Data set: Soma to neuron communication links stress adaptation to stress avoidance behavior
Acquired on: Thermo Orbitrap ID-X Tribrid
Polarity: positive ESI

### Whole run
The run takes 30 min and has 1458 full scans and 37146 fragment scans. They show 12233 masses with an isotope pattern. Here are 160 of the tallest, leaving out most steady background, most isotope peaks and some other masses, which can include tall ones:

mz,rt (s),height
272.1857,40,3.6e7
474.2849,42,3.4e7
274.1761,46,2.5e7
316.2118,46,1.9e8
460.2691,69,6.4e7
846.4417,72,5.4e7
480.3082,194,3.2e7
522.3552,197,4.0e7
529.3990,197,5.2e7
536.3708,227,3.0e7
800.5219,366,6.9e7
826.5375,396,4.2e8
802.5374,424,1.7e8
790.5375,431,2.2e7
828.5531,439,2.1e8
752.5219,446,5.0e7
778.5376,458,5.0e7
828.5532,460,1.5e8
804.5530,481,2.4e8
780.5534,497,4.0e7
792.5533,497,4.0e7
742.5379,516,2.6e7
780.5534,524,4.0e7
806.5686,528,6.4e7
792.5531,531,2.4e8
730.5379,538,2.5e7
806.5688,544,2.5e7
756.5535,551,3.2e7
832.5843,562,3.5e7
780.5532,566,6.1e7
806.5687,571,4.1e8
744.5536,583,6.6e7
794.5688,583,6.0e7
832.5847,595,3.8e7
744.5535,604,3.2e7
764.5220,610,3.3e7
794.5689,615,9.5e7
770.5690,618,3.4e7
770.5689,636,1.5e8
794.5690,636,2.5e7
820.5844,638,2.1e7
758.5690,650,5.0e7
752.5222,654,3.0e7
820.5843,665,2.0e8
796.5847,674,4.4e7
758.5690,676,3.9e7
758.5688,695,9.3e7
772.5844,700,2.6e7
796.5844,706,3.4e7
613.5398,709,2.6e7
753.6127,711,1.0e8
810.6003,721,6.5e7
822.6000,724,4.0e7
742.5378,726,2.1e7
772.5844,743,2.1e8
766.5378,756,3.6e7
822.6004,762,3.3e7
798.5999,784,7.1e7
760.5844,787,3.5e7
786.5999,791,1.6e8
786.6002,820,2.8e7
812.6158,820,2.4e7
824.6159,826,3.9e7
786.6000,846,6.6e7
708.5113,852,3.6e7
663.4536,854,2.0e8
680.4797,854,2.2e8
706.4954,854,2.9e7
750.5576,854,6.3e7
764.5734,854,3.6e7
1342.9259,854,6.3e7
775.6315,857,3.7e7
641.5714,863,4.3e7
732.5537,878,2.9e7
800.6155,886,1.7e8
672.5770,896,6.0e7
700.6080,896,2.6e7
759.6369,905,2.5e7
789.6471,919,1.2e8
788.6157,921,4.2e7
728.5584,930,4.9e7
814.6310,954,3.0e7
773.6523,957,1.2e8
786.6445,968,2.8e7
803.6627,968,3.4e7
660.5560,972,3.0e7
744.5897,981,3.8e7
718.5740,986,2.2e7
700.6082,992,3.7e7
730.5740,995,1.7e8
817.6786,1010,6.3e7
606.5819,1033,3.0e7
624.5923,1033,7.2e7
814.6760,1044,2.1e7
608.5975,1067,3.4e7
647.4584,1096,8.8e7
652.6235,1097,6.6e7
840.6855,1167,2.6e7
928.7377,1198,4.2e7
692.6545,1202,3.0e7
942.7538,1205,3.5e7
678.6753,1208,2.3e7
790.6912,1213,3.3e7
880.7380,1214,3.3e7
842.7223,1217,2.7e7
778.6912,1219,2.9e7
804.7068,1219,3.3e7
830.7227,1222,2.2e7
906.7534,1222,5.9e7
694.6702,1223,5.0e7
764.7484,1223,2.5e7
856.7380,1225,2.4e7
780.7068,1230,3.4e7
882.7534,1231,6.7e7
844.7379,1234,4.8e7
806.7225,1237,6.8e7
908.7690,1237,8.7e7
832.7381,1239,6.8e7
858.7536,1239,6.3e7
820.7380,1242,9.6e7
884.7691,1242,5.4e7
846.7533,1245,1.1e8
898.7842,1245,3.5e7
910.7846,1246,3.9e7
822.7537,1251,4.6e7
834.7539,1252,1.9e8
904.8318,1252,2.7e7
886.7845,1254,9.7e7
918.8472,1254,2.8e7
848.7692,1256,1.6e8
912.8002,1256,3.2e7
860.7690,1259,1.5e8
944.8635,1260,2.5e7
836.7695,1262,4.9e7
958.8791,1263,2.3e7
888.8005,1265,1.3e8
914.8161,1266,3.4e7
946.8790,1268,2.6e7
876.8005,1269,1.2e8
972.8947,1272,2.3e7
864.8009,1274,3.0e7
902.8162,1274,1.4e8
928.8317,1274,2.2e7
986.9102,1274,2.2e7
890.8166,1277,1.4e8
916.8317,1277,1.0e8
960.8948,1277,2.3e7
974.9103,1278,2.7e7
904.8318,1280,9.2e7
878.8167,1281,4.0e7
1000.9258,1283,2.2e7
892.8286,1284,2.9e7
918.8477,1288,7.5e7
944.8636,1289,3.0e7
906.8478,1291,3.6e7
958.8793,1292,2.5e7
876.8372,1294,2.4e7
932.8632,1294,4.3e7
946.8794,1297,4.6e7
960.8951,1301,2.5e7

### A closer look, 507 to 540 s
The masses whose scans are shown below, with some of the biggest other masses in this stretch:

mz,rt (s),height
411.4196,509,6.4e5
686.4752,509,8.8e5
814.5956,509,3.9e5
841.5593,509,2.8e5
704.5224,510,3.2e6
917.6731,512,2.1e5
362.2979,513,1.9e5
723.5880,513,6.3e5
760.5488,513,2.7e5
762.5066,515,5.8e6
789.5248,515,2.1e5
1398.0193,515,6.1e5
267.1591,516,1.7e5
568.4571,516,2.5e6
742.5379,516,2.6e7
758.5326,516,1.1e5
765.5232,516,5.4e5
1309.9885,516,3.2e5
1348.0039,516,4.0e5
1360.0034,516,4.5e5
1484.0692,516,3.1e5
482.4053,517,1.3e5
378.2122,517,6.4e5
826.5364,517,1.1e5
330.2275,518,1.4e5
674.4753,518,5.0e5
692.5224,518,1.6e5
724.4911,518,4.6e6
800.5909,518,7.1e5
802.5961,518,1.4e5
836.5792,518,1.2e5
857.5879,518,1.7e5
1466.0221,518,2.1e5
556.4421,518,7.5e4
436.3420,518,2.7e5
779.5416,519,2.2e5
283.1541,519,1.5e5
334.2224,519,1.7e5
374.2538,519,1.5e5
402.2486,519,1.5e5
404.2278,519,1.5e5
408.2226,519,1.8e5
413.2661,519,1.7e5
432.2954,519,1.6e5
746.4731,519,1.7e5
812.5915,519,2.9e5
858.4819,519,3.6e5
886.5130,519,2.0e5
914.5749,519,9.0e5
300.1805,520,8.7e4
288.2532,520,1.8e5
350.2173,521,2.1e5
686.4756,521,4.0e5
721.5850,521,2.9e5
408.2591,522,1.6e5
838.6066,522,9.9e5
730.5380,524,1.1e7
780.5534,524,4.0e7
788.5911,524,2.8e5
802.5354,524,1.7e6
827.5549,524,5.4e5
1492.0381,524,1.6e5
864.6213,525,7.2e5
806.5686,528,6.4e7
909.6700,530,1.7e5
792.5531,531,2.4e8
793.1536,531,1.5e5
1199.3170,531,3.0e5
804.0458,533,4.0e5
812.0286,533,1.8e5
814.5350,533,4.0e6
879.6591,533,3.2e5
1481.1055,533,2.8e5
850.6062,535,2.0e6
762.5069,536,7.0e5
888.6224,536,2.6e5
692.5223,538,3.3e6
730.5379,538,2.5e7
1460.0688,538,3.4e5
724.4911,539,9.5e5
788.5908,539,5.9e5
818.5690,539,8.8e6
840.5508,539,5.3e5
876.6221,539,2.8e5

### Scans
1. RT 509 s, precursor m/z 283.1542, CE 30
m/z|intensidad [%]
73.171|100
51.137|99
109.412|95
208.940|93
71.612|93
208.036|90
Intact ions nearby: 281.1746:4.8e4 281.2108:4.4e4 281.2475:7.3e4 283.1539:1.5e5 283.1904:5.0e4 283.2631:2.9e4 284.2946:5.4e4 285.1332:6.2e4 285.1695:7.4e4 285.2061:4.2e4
Ion formula probably C15H23O5+. A better scan would help confirm this. Much of the strong signal is not assigned to this ion.

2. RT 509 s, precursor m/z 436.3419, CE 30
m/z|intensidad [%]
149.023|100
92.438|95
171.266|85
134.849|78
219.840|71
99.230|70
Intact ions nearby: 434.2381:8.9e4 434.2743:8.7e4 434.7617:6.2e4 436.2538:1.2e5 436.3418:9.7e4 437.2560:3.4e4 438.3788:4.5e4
Ion formula probably C26H46NO4+. Much of the strong signal is not assigned to this ion. The spectrum may be mixed.

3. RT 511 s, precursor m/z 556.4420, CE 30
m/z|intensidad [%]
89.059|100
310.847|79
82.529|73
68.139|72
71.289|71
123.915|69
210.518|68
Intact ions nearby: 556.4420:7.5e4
Ion formula probably C28H62NO9+. Much of the strong signal is not assigned to this ion.

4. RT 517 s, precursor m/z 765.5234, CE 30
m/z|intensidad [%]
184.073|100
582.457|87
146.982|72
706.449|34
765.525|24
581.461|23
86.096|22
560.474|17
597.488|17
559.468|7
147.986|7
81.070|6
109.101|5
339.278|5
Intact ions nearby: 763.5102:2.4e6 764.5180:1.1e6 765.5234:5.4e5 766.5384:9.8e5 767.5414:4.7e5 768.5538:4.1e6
Ion formula probably C41H76NNaO8P+. What was isolated is the M+1 isotope of that ion. Estimated probability 0.88.

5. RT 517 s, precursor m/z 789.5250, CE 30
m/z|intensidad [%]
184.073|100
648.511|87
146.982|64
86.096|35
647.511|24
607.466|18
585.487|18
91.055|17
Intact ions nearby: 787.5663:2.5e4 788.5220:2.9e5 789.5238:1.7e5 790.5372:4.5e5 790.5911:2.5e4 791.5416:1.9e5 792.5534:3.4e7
Ion formula probably C45H75NO8P+. Estimated probability 0.83. Likely class: Glycerophospholipids. What was isolated is the M+1 isotope of that ion.

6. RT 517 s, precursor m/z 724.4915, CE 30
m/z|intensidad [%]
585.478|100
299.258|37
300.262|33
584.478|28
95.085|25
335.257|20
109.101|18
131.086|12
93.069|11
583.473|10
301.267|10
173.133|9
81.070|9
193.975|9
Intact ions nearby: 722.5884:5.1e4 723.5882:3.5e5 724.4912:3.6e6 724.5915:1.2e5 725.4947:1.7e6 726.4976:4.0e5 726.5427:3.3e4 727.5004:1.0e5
Ion formula probably C40H71NO8P+.
Peak formulas, by exact mass: 584.478 = C34H67NO4P+; 335.257 = C21H35O3+; 299.258 = C18H35O3+; 131.086 = C10H11+; 109.101 = C8H13+; 95.085 = C7H11+; 93.069 = C7H9+; 81.070 = C6H9+

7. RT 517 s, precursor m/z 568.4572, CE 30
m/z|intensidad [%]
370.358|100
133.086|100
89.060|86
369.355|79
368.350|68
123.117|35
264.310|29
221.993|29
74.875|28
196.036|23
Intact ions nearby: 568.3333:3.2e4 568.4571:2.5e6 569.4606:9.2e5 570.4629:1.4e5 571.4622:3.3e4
Ion formula probably C33H62NO6+. Estimated probability 0.53.
Peak formulas, by exact mass: 370.358 = C27H46+•; 196.036 = C9H8O5+•; 123.117 = C9H15+

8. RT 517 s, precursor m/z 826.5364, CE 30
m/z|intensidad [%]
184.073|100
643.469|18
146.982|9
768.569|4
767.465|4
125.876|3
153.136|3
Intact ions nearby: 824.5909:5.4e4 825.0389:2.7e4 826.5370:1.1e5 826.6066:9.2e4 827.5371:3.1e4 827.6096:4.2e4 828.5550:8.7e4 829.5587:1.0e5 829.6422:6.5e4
[M+H]+ of PC 40:10, C48H76NO8P. A better scan would help confirm this. Estimated probability 0.92.
Peak formulas, by exact mass: 643.469 = C36H68O7P+; 184.073 = C5H15NO4P+

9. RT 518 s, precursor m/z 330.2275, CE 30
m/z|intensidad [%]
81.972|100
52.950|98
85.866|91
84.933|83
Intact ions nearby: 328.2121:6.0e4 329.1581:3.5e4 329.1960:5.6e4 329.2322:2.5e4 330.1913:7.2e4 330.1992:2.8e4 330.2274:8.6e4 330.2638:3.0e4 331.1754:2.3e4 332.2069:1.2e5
Ion formula probably C17H32NO5+. A better scan would help confirm this. Much of the strong signal is not assigned to this ion. The spectrum may be mixed.

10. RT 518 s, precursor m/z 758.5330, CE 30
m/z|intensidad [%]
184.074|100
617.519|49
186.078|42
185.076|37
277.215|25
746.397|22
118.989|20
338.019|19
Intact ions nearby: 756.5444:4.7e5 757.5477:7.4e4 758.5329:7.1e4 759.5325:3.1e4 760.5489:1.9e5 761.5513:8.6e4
Ion formula probably C41H77NO9P+. This ion alone may not settle the call.

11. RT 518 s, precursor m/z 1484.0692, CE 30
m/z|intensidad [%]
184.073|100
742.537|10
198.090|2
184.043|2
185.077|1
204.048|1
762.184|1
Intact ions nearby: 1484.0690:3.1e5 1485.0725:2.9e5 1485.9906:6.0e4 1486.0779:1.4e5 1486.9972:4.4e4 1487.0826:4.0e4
Ion formula probably C82H153N2O16P2+.
Peak formulas, by exact mass: 184.073 = C5H15NO4P+

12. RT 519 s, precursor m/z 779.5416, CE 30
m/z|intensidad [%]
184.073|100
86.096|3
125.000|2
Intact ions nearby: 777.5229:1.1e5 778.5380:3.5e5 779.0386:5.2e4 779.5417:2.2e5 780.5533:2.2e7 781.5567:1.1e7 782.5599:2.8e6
Ion formula probably C44H77NO8P+.

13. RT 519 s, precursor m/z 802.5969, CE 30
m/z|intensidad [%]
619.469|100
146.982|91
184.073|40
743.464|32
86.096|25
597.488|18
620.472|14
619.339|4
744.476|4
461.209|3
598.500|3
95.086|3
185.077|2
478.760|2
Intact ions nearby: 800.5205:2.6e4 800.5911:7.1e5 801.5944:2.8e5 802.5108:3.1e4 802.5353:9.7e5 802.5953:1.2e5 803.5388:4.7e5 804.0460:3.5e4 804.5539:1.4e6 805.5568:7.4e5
A weak lead: PC 36:2;O, C44H84NO9P, [M+H]+. This spectrum alone may not be enough to confirm it. Estimated probability 0.54. The spectrum may be mixed.
Peak formulas, by exact mass: 619.469 = C34H68O7P+; 184.073 = C5H15NO4P+; 86.096 = C5H12N+

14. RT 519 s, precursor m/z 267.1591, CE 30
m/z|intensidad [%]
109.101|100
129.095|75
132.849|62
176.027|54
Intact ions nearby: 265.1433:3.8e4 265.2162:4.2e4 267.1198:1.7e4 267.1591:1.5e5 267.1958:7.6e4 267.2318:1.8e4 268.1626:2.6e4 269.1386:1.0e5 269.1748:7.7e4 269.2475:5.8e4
Ion formula probably C15H23O4+. Much of the strong signal is not assigned to this ion.

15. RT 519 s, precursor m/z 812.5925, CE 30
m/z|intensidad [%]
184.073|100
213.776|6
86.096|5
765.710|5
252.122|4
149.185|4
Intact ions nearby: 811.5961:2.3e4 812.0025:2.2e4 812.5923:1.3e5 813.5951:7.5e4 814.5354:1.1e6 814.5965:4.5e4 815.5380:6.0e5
Ion formula probably C44H83N3O8P+. This ion alone may not settle the call. Estimated probability 0.53.
Peak formulas, by exact mass: 252.122 = C13H18NO4+; 184.073 = C5H15NO4P+; 86.096 = C5H12N+

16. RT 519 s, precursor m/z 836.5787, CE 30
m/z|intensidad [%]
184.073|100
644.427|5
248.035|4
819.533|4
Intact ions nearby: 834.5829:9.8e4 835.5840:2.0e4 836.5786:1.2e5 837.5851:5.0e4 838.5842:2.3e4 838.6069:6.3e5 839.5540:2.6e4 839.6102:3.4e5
Likely formula C47H82NO9P ([M+H]+, ion C47H83NO9P+). Estimated probability 0.72.
Peak formulas, by exact mass: 644.427 = C34H63NO8P+; 184.073 = C5H15NO4P+

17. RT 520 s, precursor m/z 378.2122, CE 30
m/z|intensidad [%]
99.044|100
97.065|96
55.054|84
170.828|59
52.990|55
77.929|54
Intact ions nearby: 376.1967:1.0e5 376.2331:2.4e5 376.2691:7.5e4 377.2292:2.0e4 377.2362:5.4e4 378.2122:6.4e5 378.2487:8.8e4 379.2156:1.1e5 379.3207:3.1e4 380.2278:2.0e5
Likely formula C17H28O8 ([M+NH4]+, ion C17H32NO8+). A better scan would help confirm this. Estimated probability 0.86.
Peak formulas, by exact mass: 99.044 = C5H7O2+; 97.065 = C6H9O+; 55.054 = C4H7+
Structure candidates for C17H28O8 [M+NH4]+, most likely first: C(OCC(COCC1CO1)(COCC1CO1)COCC1CO1)C1CO1 (34%); CCC(=O)OCC(COC(=O)CC)(COC(=O)CC)COC(=O)CC (5%); other (61%)

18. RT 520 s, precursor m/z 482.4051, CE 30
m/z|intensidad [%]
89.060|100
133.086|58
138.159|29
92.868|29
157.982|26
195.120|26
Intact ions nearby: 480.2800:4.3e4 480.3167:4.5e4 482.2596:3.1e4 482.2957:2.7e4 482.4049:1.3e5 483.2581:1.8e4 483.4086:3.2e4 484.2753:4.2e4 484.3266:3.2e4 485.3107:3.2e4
Likely formula C25H52O7 ([M+NH4]+, ion C25H56NO7+). Estimated probability 0.84. Likely class: Organooxygen compounds. A better scan would help confirm this.
Structure candidates for C25H52O7 [M+NH4]+, most likely first: CCCCCCCCCCCCCOCCOCCOCCOCCOCCOCCO (22%); CCCCCCCCCCCC(C)OCCOCCOCCOCCOCCOCCO (in silico) (6%); other (72%)

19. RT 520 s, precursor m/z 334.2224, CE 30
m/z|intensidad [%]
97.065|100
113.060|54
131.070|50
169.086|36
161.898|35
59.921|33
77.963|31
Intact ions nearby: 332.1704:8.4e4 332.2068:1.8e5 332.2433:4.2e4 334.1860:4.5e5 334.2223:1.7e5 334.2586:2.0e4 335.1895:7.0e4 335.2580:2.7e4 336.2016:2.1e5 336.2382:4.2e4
Ion formula probably C16H32NO6+. A better scan would help confirm this. Estimated probability 0.88. The spectrum may be mixed.
Peak formulas, by exact mass: 169.086 = C9H13O3+; 131.070 = C6H11O3+; 113.060 = C6H9O2+; 97.065 = C6H9O+

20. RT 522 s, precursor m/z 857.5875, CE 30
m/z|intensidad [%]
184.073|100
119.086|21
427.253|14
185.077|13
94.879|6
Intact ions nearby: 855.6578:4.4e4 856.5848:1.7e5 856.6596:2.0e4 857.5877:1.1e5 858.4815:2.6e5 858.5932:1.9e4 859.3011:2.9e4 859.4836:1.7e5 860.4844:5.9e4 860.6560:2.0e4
Probably PC 42:9, C50H82NO8P, as [M+H]+. What was isolated is the M+1 isotope of that ion. Estimated probability 0.84.

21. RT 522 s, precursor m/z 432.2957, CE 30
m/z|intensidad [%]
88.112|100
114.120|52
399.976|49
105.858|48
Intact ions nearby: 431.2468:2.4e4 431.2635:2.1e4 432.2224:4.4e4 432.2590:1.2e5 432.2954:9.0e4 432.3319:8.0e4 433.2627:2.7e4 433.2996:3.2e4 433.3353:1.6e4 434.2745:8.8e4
Ion formula probably C22H42NO7+. A better scan would help confirm this. Much of the strong signal is not assigned to this ion. The spectrum may be mixed.

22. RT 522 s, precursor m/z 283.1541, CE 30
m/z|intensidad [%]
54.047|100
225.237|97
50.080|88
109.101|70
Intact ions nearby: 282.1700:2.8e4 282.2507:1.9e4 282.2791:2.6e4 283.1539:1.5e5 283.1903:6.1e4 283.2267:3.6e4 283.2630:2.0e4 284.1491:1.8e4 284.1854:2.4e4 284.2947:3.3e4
Ion formula probably C15H23O5+. A better scan would help confirm this. Much of the strong signal is not assigned to this ion.

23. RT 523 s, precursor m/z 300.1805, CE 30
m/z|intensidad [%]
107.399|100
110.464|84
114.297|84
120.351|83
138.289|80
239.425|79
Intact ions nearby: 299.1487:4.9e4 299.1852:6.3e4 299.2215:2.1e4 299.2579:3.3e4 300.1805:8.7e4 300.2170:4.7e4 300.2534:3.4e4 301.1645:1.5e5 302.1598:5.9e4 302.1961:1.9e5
Ion formula C15H26NO5+; adduct and structure open. A better scan would help confirm this. Much of the strong signal is not assigned to this ion.

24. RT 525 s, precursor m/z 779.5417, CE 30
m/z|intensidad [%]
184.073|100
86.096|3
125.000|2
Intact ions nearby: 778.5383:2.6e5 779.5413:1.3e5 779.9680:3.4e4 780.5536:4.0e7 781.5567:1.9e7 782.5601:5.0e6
Ion formula probably C44H77NO8P+.

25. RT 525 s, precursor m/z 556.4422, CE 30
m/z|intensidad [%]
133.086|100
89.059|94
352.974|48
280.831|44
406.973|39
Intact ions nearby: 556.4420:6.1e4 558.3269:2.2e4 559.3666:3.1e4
Likely formula C28H58O9 ([M+NH4]+, ion C28H62NO9+). Estimated probability 0.73. Likely class: Organooxygen compounds.
Peak formulas, by exact mass: 133.086 = C6H13O3+; 89.059 = C4H9O2+
Structure candidates for C28H58O9 [M+NH4]+, most likely first: Octaethylene glycol monododecyl ether, CCCCCCCCCCCCOCCOCCOCCOCCOCCOCCOCCOCCO (30%); CCCCCCOCCOCCOCCOCCOCCOCCOCCOCCOCCCCCC (7%); CCCCCCCOCCOCCOCCOCCOCCOCCOCCOCCOCCCCC (7%); other (56%)

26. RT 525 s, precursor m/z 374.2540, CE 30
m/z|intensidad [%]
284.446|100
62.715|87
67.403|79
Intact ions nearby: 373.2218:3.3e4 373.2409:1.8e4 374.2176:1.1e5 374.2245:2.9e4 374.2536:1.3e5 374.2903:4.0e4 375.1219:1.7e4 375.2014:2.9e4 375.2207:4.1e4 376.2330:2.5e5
Ion formula probably C19H36NO6+. A better scan would help confirm this. Much of the strong signal is not assigned to this ion. The spectrum may be mixed.

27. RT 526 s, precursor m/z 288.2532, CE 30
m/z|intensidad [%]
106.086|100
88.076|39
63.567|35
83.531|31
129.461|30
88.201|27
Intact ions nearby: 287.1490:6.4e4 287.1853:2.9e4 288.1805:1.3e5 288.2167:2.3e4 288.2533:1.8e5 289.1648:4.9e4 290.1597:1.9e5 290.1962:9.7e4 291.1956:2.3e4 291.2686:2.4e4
Likely Lauryl diethanolamide, CCCCCCCCCCCC(=O)N(CCO)CCO or a close isomer (C16H33NO3, [M+H]+). Estimated probability 0.71.
Peak formulas, by exact mass: 106.086 = C4H12NO2+; 88.076 = C4H10NO+
Structure candidates for C16H33NO3 [M+H]+, most likely first: Lauryl diethanolamide, CCCCCCCCCCCC(=O)N(CCO)CCO (44%); other (56%)

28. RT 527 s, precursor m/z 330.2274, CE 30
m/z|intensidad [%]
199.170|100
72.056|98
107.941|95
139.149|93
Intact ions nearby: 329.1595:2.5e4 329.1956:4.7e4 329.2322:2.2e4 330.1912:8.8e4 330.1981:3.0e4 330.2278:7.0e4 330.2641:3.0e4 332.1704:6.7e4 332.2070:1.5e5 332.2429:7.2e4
Ion formula probably C17H32NO5+. A better scan would help confirm this. The spectrum may be mixed.

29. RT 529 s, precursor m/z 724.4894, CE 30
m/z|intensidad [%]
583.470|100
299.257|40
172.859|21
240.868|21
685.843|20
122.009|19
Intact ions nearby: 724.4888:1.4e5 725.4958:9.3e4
Fragments are those of a phosphatidylethanolamine. Mass fits PE 35:5, C40H70NO8P, as [M+H]+.
Peak formulas, by exact mass: 583.470 = C38H63O4+; 299.257 = C18H35O3+; 122.009 = C2H4NO5+

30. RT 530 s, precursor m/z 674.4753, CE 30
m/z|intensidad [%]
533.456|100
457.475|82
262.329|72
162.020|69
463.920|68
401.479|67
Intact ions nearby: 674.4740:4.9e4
phosphatidylethanolamine; PE 31:2; C36H68NO8P; [M+H]+.
Peak formulas, by exact mass: 533.456 = C34H61O4+; 457.475 = C33H61+

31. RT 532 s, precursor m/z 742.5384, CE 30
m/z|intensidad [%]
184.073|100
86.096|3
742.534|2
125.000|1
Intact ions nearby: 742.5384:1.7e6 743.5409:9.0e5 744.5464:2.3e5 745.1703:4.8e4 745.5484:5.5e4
Likely formula C41H76NO8P ([M+H]+, ion C41H77NO8P+). Estimated probability 0.98. Likely class: Glycerophospholipids.
Peak formulas, by exact mass: 742.534 = C41H77NO8P+ precursor; 184.073 = C5H15NO4P+

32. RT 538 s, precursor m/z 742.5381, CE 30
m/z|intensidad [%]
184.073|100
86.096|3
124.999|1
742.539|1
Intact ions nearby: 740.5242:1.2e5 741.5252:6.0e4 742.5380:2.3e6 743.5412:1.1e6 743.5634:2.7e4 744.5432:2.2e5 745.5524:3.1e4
Likely formula C41H76NO8P ([M+H]+, ion C41H77NO8P+). Estimated probability 0.98. Likely class: Glycerophospholipids.
Peak formulas, by exact mass: 742.539 = C41H77NO8P+ precursor; 184.073 = C5H15NO4P+

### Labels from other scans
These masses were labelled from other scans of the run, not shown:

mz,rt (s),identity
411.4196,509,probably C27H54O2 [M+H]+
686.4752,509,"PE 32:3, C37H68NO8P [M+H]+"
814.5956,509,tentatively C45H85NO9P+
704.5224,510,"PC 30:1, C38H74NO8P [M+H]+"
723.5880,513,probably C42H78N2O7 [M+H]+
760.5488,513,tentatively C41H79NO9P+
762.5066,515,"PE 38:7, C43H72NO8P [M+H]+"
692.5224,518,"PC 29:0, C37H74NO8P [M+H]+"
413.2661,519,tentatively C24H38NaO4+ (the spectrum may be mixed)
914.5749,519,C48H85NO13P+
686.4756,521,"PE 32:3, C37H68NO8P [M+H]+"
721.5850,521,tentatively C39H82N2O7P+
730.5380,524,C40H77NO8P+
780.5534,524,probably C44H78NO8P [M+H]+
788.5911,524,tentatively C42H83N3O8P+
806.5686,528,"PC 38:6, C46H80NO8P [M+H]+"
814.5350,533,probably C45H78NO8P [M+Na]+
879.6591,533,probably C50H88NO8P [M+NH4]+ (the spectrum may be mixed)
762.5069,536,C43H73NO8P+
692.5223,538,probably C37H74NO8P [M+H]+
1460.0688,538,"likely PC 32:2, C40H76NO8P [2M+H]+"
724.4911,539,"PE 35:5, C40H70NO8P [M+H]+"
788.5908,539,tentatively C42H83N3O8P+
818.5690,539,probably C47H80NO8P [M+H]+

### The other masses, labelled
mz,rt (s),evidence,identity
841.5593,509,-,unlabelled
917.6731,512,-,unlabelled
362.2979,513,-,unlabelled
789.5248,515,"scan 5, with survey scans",probably an isotope peak of 788.5217
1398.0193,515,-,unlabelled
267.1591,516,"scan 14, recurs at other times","tentatively C15H23O4+ (the spectrum may be mixed) (perhaps background, or a peak's tail)"
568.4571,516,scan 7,tentatively C33H62NO6+
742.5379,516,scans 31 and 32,probably C41H76NO8P [M+H]+
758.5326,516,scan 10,tentatively C41H77NO9P+
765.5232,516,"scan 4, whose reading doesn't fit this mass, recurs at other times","unlabelled (perhaps background, or a peak's tail)"
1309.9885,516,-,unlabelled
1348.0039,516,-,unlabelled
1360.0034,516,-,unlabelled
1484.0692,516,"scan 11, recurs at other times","tentatively C82H153N2O16P2+ (perhaps background, or a peak's tail)"
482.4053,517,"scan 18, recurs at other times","probably C25H52O7 [M+NH4]+ (perhaps background, or a peak's tail)"
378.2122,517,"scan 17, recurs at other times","probably C17H28O8 [M+NH4]+ (perhaps background, or a peak's tail)"
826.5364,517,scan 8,"likely PC 40:10, C48H76NO8P [M+H]+"
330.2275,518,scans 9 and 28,tentatively C17H32NO5+ (the spectrum may be mixed)
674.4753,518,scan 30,"PE 31:2, C36H68NO8P [M+H]+"
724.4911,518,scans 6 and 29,"PE 35:5, C40H70NO8P [M+H]+"
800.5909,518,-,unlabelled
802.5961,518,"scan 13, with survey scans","probably an isotope peak of 800.5909, and not the ion that its scan alone suggests"
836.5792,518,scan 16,probably C47H82NO9P [M+H]+
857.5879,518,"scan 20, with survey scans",probably an isotope peak of 856.5845
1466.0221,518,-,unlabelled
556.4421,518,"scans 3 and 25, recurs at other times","probably C28H58O9 [M+NH4]+ (perhaps background, or a peak's tail)"
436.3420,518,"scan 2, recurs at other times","tentatively C26H46NO4+ (the spectrum may be mixed) (perhaps background, or a peak's tail)"
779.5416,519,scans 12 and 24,perhaps an isotope peak of C44H77NO8P+
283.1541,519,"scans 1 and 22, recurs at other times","tentatively C15H23O5+ (the spectrum may be mixed) (perhaps background, or a peak's tail)"
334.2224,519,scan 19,tentatively C16H32NO6+ (the spectrum may be mixed)
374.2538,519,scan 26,tentatively C19H36NO6+ (the spectrum may be mixed)
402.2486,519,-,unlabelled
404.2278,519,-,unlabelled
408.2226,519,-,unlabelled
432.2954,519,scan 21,tentatively C22H42NO7+ (the spectrum may be mixed)
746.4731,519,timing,probably [M+Na]+ of the molecule that gives 724.4911 (PE 35:5)
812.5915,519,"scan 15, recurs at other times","tentatively C44H83N3O8P+ (perhaps background, or a peak's tail)"
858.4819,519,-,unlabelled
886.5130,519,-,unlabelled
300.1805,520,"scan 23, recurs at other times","probably C15H26NO5+ (the spectrum may be mixed) (perhaps background, or a peak's tail)"
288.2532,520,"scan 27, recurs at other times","likely Lauryl diethanolamide or an isomer, C16H33NO3 [M+H]+, usually a lab contaminant (perhaps background, or a peak's tail)"
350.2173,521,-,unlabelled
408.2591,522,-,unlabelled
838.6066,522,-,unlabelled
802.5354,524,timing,probably [M+Na]+ of the molecule that gives 780.5534 (C44H78NO8P)
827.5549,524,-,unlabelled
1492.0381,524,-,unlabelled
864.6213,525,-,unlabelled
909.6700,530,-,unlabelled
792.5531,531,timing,probably [M+H]+ of the molecule that gives 814.5350 (C45H78NO8P)
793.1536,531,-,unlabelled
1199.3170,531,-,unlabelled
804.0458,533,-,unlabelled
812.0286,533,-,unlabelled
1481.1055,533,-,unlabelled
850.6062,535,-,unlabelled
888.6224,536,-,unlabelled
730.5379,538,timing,probably [M+H]+ of the molecule that gives 1460.0688 (likely PC 32:2)
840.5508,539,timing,probably [M+Na]+ of the molecule that gives 818.5690 (C47H80NO8P)
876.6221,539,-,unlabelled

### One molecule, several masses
- At 518 s, 2 masses probably come from one molecule, PE 35:5 (C40H70NO8P): 724.4911 [M+H]+ and 746.4731 [M+Na]+.
- At 524 s, 2 masses probably come from one molecule, C44H78NO8P: 780.5534 [M+H]+ and 802.5354 [M+Na]+.
- At 533 s, 2 masses probably come from one molecule, C45H78NO8P: 814.5350 [M+Na]+ and 792.5531 [M+H]+.
- At 538 s, 2 masses probably come from one molecule, likely PC 32:2 (C40H76NO8P): 1460.0688 [2M+H]+ and 730.5379 [M+H]+.
- At 539 s, 2 masses probably come from one molecule, C47H80NO8P: 818.5690 [M+H]+ and 840.5508 [M+Na]+.